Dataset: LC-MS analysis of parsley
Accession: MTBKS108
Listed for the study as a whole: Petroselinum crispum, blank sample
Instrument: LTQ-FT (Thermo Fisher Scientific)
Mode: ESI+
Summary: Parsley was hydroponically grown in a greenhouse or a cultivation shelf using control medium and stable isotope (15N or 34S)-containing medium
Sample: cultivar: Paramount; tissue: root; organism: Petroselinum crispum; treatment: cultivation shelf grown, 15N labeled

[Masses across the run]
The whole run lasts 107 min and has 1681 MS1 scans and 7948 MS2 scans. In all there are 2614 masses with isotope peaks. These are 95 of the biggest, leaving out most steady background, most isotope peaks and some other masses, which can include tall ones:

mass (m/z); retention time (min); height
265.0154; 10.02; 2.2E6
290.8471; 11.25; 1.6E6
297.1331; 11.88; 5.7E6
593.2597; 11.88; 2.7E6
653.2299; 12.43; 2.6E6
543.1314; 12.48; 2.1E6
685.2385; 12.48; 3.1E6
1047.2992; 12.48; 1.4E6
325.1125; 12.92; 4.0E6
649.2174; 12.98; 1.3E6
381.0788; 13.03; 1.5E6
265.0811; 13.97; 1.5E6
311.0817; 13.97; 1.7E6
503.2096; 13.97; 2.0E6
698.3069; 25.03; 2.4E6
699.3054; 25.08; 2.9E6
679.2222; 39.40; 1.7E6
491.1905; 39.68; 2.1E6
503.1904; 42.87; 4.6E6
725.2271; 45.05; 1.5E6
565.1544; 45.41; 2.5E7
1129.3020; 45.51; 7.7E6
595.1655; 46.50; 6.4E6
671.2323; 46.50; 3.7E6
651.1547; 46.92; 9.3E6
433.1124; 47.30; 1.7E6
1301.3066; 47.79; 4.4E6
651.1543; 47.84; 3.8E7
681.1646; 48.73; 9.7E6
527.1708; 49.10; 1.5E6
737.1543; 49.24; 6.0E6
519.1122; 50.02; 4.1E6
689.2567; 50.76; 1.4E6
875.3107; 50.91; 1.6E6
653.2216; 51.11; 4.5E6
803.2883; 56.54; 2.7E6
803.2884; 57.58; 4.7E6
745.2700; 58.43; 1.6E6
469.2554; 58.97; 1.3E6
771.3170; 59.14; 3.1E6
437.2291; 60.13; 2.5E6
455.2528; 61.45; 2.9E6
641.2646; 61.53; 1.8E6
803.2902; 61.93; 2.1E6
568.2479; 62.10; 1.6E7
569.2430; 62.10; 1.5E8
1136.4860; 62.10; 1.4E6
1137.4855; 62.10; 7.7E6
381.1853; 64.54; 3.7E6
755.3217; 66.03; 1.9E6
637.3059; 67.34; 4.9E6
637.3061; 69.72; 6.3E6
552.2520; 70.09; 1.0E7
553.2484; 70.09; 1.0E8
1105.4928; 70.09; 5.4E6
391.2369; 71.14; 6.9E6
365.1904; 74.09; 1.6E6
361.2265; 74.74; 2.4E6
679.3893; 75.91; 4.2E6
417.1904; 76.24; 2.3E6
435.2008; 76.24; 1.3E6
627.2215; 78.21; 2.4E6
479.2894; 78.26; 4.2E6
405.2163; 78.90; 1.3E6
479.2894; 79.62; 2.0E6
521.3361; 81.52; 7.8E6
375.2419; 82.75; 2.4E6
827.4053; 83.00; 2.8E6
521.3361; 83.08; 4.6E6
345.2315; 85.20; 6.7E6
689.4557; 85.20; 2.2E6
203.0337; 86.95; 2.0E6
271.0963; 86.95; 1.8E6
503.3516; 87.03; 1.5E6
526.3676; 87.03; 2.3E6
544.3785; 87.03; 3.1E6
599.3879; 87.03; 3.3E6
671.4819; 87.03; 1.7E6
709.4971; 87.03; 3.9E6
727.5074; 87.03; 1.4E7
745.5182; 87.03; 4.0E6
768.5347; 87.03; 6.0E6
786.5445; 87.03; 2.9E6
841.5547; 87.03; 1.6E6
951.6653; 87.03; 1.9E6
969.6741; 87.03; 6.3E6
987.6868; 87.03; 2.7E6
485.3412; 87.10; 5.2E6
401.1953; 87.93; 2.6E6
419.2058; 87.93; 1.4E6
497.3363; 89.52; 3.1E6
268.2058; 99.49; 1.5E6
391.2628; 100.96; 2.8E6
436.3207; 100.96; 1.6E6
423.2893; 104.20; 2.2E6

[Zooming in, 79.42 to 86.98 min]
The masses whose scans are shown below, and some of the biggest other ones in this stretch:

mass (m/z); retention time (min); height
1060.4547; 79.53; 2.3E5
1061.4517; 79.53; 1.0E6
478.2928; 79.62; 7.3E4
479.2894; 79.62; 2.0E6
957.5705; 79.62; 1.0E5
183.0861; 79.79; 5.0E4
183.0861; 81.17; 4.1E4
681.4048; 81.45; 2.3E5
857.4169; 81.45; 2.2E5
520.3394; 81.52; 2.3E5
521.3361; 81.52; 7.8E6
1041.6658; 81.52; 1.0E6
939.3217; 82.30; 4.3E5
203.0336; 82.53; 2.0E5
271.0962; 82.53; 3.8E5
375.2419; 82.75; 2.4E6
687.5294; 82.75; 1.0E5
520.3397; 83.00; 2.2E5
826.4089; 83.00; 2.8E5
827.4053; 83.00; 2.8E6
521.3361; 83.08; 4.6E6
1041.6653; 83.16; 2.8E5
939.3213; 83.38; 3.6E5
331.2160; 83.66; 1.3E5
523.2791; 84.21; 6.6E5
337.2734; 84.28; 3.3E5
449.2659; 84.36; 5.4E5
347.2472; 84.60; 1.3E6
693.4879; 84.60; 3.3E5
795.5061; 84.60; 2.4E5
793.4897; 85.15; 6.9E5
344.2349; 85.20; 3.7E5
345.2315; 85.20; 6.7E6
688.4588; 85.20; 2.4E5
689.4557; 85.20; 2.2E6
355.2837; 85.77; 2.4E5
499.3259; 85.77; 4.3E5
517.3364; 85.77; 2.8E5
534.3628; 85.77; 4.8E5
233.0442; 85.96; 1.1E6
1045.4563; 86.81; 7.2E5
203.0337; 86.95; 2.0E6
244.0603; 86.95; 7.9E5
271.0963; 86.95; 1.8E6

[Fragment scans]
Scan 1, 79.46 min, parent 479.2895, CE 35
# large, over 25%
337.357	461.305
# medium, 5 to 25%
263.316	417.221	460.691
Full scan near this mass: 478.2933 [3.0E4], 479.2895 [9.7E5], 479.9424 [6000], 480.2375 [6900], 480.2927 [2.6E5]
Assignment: Ion formula probably C29H39N2O4+. This scan alone may not settle the call. Some main peaks are unassigned, so the spectrum may be mixed.

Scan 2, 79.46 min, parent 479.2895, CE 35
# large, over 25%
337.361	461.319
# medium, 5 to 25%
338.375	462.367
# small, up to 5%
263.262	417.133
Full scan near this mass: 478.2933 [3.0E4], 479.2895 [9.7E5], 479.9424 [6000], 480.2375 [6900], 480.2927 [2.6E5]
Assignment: Ion formula probably C29H39N2O4+. This scan alone may not settle the call. Some main peaks are unassigned, so the spectrum may be mixed.

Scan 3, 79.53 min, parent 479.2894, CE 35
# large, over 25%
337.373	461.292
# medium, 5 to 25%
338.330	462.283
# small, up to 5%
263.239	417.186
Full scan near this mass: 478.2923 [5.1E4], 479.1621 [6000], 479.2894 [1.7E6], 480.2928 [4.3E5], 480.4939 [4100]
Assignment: Ion formula probably C29H39N2O4+. This scan alone may not settle the call. Some main peaks are unassigned, so the spectrum may be mixed.

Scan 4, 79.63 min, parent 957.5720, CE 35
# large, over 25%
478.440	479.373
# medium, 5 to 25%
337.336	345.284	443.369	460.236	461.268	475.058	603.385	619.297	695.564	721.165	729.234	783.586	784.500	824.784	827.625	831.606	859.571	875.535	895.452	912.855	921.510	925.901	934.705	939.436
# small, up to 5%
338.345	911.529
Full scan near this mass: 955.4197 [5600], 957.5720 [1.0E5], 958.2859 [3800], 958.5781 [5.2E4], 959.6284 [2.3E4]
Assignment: Ion formula probably C58H77N4O8+. This ion alone may not settle the call.
Fragment ions: m/z 443.369 C33H47+; m/z 460.236 C28H32N2O4+•; m/z 461.268 C30H37O4+; m/z 478.440 C34H56N+; m/z 603.385 C42H51O3+; m/z 783.586 C54H75N2O2+; m/z 859.571 C54H75N4O5+ loss of C4H2O3; m/z 911.529 C56H71N4O7+ loss of C2H6O

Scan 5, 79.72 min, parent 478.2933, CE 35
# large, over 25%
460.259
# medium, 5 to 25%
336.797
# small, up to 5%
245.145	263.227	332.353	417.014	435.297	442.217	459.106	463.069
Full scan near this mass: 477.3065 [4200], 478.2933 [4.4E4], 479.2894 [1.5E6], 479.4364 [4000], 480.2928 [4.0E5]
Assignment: Ion formula probably C23H45NO7P+. This scan alone may not settle the call.
Fragment ions: m/z 460.259 C23H41O7P+•

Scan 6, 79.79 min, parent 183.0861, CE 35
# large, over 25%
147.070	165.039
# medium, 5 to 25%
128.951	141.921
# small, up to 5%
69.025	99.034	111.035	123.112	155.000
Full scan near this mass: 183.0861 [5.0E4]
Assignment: Ion formula probably C6H15O6+. Some main peaks are unassigned, so the spectrum may be mixed.

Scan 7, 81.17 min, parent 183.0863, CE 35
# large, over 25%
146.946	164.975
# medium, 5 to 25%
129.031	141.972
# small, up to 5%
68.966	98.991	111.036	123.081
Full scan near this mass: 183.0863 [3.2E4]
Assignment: Likely inorganic or metal-containing ion. This scan alone may not settle the call.

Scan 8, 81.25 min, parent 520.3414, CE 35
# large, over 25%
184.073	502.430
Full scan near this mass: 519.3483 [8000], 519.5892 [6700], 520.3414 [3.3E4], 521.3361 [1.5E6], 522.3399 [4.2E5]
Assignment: Ion formula probably C26H51NO7P+. This scan alone may not settle the call.
Fragment ions: m/z 184.073 C5H15NO4P+

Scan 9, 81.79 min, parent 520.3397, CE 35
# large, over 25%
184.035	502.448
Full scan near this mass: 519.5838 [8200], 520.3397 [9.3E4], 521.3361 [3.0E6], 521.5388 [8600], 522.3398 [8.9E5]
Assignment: Ion formula probably C26H51NO7P+. This scan alone may not settle the call.

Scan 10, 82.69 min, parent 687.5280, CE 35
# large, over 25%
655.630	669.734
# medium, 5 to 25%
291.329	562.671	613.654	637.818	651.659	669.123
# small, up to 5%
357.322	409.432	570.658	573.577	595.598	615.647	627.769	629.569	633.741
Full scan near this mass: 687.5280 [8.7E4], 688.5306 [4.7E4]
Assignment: Likely inorganic or metal-containing ion.

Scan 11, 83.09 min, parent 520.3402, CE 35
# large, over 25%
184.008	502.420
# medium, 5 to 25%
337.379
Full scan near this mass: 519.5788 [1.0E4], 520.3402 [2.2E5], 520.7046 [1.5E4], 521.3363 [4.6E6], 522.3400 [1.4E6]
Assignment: Ion formula probably C26H51NO7P+. This scan alone may not settle the call. Some main peaks are unassigned, so the spectrum may be mixed.

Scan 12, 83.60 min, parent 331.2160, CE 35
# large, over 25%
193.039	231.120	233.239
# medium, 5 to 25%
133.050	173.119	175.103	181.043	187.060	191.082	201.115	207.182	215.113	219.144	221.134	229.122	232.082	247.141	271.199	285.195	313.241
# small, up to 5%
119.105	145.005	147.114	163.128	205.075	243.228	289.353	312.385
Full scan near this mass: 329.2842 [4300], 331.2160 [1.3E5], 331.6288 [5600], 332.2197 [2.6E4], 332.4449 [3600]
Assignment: Mass differences fit H3PO4 to 233.239. No formula scored well. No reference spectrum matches.

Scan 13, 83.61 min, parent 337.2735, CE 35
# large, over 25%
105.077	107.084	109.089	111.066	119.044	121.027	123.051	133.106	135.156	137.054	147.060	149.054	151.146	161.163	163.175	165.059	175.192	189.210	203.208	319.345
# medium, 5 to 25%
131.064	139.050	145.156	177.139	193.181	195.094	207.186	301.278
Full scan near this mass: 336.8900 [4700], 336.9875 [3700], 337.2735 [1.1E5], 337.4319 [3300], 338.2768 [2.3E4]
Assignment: Small ions: 111.066 C4H7N4+. No formula scored well. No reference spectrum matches.

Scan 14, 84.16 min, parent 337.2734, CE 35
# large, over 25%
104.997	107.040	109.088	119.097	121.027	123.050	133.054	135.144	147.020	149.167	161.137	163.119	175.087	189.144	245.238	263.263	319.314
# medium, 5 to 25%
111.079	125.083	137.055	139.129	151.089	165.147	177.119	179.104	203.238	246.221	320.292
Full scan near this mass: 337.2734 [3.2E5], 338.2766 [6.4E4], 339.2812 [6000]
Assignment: Ion formula probably C21H37O3+. This scan alone may not settle the call. Some main peaks are unassigned, so the spectrum may be mixed.

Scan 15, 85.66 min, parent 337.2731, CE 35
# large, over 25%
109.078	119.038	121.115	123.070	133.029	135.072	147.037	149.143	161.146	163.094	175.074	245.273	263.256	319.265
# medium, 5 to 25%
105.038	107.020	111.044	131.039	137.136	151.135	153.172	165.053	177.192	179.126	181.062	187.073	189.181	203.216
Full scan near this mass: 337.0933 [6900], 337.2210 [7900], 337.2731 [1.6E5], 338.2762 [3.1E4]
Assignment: Ion formula probably C21H37O3+. This ion alone may not settle the call. Some main peaks are unassigned, so the spectrum may be mixed.

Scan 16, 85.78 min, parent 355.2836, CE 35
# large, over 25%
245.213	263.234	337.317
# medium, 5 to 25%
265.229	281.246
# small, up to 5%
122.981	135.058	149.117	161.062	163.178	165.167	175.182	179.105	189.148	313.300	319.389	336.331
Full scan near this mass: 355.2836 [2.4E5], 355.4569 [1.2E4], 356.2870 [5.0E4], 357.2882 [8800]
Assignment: Ion formula probably C21H39O4+. This scan alone may not settle the call. Some main peaks are unassigned, so the spectrum may be mixed.

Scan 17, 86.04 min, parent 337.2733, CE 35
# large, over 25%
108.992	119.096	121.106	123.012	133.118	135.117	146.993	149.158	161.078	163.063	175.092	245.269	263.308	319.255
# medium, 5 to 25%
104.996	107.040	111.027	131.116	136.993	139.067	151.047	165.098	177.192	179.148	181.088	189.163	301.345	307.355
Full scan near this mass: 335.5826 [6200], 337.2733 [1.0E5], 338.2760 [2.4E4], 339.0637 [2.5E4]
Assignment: Ion formula probably C21H37O3+. Some main peaks are unassigned, so the spectrum may be mixed.

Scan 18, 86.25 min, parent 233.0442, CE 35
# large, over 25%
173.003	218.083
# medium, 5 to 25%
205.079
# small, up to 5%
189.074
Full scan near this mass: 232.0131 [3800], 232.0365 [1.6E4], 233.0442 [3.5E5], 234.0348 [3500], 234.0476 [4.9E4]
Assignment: Likely inorganic or metal-containing ion. This scan alone may not settle the call.

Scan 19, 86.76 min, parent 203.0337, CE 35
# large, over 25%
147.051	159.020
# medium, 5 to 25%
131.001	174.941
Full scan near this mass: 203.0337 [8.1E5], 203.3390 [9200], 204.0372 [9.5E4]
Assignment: Likely inorganic or metal-containing ion. This scan alone may not settle the call.

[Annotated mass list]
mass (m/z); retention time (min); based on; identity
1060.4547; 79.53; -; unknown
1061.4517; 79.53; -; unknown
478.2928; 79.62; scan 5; tentatively C23H45NO7P+
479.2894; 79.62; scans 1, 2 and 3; tentatively C29H39N2O4+ (the spectrum may be mixed)
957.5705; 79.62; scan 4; tentatively C58H77N4O8+
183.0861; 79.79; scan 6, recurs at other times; tentatively C6H15O6+ (the spectrum may be mixed) (perhaps background, or a peak's tail)
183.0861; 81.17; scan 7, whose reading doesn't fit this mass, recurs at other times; unknown (perhaps background, or a peak's tail)
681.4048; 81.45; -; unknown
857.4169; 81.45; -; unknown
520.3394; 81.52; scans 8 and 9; tentatively C26H51NO7P+
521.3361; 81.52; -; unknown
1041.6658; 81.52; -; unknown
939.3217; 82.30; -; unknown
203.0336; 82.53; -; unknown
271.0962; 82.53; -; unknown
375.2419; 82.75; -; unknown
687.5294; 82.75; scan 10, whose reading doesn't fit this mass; unknown
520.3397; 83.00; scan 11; tentatively C26H51NO7P+ (the spectrum may be mixed)
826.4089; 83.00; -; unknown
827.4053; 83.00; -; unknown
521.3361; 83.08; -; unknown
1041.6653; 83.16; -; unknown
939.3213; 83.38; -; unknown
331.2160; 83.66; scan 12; unknown
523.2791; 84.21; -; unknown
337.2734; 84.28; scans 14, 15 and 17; tentatively C21H37O3+ (the spectrum may be mixed)
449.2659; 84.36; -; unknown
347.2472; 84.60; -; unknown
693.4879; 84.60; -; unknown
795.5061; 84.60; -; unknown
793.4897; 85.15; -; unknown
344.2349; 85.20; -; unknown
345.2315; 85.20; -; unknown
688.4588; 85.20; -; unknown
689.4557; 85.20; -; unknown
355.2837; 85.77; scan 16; tentatively C21H39O4+ (the spectrum may be mixed)
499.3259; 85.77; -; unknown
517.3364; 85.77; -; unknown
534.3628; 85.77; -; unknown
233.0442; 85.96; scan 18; probably an inorganic or metal-containing ion
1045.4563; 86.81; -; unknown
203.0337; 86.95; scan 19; probably an inorganic or metal-containing ion
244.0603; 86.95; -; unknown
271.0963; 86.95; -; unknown